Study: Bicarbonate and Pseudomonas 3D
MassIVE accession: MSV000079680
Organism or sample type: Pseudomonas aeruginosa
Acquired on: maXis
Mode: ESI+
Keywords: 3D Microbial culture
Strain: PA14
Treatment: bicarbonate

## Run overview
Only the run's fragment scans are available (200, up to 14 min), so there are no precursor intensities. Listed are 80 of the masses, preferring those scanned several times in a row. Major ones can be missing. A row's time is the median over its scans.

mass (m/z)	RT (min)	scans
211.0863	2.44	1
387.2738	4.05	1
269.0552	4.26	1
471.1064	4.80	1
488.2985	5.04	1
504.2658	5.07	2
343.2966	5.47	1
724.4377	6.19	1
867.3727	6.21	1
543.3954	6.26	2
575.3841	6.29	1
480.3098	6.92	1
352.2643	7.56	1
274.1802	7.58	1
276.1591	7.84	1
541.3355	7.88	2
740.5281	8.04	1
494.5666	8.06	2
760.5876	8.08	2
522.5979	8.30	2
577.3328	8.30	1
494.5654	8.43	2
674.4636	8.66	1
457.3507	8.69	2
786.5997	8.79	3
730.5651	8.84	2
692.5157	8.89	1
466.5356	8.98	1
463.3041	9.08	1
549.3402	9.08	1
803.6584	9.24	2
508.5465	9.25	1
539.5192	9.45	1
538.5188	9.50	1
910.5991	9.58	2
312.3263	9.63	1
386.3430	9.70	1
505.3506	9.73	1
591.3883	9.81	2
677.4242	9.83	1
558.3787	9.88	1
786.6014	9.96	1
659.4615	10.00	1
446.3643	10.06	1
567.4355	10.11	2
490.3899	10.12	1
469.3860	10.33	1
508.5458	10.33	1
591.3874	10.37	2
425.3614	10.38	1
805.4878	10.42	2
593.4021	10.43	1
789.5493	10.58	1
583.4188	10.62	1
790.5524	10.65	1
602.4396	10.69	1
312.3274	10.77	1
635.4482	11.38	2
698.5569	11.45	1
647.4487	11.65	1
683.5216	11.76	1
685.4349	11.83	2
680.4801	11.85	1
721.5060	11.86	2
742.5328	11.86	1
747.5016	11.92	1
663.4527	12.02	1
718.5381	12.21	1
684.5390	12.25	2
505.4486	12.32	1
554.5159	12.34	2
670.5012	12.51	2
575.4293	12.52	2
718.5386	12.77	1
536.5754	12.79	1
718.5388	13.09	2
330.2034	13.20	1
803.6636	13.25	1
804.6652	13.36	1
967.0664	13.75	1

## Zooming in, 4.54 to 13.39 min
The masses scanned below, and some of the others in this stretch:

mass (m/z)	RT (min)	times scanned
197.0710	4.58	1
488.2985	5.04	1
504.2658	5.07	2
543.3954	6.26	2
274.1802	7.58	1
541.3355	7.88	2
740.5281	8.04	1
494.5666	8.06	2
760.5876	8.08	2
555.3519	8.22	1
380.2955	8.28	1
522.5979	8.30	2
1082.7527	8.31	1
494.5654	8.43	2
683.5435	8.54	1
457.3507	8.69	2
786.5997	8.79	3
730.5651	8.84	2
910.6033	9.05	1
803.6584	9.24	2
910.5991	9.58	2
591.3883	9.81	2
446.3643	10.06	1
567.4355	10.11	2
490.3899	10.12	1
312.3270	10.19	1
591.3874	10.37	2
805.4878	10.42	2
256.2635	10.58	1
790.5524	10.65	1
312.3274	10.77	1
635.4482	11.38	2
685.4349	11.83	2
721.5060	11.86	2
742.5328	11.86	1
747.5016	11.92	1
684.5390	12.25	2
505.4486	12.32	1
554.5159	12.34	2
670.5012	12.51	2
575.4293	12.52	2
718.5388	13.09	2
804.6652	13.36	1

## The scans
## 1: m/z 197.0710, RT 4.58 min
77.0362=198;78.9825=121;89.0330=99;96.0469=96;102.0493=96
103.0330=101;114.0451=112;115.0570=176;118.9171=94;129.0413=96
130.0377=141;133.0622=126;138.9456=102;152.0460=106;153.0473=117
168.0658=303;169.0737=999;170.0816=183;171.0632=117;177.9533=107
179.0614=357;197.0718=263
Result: Composition C12H9N2O+; not identified further. Much of the strong signal is not assigned to this ion.

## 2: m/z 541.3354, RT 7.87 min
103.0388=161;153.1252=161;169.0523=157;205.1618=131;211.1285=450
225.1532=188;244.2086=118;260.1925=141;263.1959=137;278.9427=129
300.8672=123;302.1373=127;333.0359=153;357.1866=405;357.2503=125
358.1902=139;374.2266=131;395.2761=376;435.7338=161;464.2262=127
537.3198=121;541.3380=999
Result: Best ion formula, uncertain: C27H50NaO9+.

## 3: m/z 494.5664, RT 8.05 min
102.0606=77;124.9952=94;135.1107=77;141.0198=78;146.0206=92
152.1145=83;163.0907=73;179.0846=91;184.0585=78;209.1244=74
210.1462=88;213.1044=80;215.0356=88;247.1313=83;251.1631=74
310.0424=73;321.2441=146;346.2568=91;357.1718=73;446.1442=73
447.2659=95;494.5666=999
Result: Best ion formula, uncertain: C34H72N+. A better scan would help confirm this.

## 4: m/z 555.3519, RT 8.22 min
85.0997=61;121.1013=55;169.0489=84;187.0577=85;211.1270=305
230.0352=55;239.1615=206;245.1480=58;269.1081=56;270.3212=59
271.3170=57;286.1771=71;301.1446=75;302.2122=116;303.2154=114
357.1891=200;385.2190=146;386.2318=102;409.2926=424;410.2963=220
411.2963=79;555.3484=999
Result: [M+Na]+ of C28H52O9; a weak lead is CCCCCCCCCC(CC(=O)O)OC(=O)CC(CCCCCCC)OC1OC(C)C(O)C(O)C1O or something close to it. A better scan would help confirm this. Estimated probability 0.51.
Chance of each structure for C28H52O9 [M+Na]+:
- CCCCCCCCCC(CC(=O)O)OC(=O)CC(CCCCCCC)OC1OC(C)C(O)C(O)C1O, p=0.34
- CCCCCCCCCC(CC(=O)OC(CCCCCCC)CC(=O)O)OC1OC(C)C(O)C(O)C1O, p=0.11
- not listed, p=0.55
Peak assignments:
- 121.1013 = C9H13+
- 169.0489 = C8H9O4+
- 187.0577 = C6H12NaO5+
- 239.1615 = C12H24NaO3+
- 301.1446 = C18H21O4+
- 303.2154 = C16H31O5+
- 386.2318 = C20H34O7+•
- 409.2926 = C22H42NaO5+
- 555.3484 = precursor

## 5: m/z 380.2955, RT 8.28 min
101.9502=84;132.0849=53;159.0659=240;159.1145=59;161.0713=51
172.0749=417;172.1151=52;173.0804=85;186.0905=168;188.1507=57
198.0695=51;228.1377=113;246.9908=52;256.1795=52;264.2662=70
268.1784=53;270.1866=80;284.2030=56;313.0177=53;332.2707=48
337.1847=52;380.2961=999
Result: Best ion formula, uncertain: C26H38NO+. A better scan would help confirm this.

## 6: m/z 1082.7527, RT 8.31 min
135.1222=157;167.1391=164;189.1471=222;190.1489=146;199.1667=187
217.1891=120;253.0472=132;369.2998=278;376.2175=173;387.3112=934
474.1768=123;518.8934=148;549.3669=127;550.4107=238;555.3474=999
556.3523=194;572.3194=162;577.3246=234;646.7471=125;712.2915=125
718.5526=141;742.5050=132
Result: Composition C56H108NO18+; not identified further. Another ion of the same compound would help confirm this. Much of the strong signal is not assigned to this ion.

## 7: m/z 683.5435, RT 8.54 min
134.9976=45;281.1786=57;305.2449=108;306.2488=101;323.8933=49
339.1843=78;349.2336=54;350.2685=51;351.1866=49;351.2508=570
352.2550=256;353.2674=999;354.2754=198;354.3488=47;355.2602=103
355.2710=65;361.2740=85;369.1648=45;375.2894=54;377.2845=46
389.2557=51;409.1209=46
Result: Composition C38H76NaO8+; not identified further. A better scan would help confirm this. Estimated probability 0.93.
Peak assignments:
- 361.2740 = C23H37O3+
- 389.2557 = C20H37O7+

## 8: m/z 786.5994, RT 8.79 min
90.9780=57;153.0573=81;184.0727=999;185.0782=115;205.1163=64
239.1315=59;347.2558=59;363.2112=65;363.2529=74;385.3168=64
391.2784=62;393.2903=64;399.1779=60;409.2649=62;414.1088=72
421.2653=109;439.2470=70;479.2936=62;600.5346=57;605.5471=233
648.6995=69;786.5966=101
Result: Best ion formula, uncertain: C44H85NO8P+. Estimated probability 0.82. Likely class: Glycerophospholipids.
Peak assignments:
- 184.0727 = C5H15NO4P+
- 347.2558 = C22H35O3+
- 363.2529 = C22H35O4+
- 439.2470 = C20H40O8P+
- 600.5346 = C39H70NO3+
- 605.5471 = C39H73O4+
- 786.5966 = precursor

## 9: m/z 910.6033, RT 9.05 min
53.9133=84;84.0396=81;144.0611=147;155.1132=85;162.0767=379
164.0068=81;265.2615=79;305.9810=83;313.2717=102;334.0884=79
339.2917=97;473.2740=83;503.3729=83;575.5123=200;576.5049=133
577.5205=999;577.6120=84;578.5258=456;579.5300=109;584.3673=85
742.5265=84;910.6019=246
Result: Best ion formula, uncertain: C46H89NO14P+. Estimated probability 0.57.
Chance of each structure for C46H88NO14P [M+H]+:
- CCCCCCC=CCCCCCCCCCC(=O)OCC(COP(=O)(O)OCC(CO)OC1OC(CO)C(O)C(O)C1N)OC(=O)CCCCCCCCCCCCCCC, p=0.13
- not listed, p=0.87
Peak assignments:
- 162.0767 = C6H12NO4+
- 313.2717 = C19H37O3+
- 473.2740 = C24H41O9+
- 575.5123 = C34H72O4P+
- 577.5205 = C37H69O4+
- 910.6019 = precursor

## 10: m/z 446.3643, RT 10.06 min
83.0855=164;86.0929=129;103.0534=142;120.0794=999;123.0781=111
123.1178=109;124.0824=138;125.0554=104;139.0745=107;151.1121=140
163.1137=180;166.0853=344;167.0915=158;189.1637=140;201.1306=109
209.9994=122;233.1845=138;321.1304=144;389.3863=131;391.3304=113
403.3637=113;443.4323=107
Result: C28H48NO3+; most likely C28H47NO3 as [M+H]+. No structure assigned. Estimated probability 0.81. Likely class: Carboxylic acids and derivatives.
Chance of each structure for C28H47NO3 [M+H]+:
- 2-(nonadecanoylamino)-3-phenylpropanoic acid, CCCCCCCCCCCCCCCCCCC(=O)NC(Cc1ccccc1)C(=O)O (in silico), p=0.10
- methyl (2S)-2-(octadecanoylamino)-3-phenylpropanoate, CCCCCCCCCCCCCCCCCC(=O)NC(Cc1ccccc1)C(=O)OC (in silico), p=0.03
- not listed, p=0.87
Peak assignments:
- 83.0855 = C6H11+
- 103.0534 = C8H7+
- 120.0794 = C8H10N+
- 123.1178 = C9H15+
- 139.0745 = C8H11O2+
- 151.1121 = C10H15O+
- 166.0853 = C9H12NO2+
- 189.1637 = C14H21+

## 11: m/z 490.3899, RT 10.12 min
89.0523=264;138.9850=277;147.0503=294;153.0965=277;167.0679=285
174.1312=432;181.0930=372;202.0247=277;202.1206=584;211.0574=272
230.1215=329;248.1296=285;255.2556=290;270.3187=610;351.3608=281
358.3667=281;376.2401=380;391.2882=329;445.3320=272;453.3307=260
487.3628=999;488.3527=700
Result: Best ion formula, uncertain: C30H52NO4+.

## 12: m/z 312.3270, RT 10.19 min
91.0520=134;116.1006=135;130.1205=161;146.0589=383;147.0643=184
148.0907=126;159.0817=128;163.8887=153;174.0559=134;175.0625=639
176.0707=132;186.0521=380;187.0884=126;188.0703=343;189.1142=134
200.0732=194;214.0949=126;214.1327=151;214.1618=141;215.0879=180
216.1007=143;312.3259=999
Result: Best ion formula, uncertain: C20H42NO+. A better scan would help confirm this. Much of the strong signal is not assigned to this ion.

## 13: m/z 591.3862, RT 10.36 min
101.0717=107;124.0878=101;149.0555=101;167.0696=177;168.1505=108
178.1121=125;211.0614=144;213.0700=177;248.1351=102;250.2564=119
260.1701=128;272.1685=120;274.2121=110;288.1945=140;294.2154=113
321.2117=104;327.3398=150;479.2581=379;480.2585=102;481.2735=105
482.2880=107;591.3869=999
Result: Fragments with one fitting formula: 101.0717 C4H9N2O+.

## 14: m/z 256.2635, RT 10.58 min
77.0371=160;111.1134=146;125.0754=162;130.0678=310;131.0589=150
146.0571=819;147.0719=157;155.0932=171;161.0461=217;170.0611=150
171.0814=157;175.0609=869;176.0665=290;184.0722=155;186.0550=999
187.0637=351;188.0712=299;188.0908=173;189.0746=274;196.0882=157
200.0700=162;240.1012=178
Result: No confident match or formula.

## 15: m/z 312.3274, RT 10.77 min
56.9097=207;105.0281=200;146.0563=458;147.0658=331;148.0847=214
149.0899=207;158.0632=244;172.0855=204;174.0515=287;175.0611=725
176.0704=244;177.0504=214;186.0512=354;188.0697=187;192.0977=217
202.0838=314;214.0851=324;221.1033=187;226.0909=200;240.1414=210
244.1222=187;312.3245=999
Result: Best ion formula, uncertain: C20H42NO+. A better scan would help confirm this. Much of the strong signal is not assigned to this ion.

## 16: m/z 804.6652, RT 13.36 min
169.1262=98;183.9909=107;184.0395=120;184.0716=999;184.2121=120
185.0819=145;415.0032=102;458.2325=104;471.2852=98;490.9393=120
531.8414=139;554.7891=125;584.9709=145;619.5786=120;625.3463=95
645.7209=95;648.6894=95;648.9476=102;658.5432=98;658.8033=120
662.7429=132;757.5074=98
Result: Best ion formula, uncertain: C45H92N2O7P+.

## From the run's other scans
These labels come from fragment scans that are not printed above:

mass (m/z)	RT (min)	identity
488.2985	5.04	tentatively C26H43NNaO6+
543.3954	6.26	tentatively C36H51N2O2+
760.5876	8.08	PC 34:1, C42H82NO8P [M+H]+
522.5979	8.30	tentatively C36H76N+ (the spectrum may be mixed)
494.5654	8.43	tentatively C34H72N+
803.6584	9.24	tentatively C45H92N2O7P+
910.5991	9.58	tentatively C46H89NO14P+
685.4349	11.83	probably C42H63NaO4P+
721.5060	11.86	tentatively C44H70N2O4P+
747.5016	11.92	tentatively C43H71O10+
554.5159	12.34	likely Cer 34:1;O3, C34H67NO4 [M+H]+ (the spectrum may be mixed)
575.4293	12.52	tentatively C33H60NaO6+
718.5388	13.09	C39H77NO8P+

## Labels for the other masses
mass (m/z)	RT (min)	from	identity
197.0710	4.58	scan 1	probably C12H9N2O+ (the spectrum may be mixed)
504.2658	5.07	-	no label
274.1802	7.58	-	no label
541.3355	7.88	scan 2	tentatively C27H50NaO9+
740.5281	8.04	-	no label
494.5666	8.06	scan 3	tentatively C34H72N+
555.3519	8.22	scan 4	tentatively CCCCCCCCCC(CC(=O)O)OC(=O)CC(CCCCCCC)OC1OC(C)C(O)C(O)C1O or an isomer, C28H52O9 [M+Na]+
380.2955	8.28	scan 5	tentatively C26H38NO+
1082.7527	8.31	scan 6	probably C56H108NO18+ (the spectrum may be mixed)
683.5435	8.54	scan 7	probably C38H76NaO8+
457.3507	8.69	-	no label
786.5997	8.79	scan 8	tentatively C44H85NO8P+
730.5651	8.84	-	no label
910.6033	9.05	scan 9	tentatively C46H89NO14P+
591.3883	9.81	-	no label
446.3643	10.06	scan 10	probably C28H47NO3 [M+H]+
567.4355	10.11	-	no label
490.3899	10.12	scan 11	tentatively C30H52NO4+
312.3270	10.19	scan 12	tentatively C20H42NO+ (the spectrum may be mixed)
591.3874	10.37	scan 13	no label
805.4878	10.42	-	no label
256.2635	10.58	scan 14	no label
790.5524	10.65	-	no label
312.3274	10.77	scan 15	tentatively C20H42NO+ (the spectrum may be mixed)
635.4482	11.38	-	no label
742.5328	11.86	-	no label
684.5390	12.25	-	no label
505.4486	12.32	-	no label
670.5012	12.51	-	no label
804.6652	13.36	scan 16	perhaps an isotope peak of C45H92N2O7P+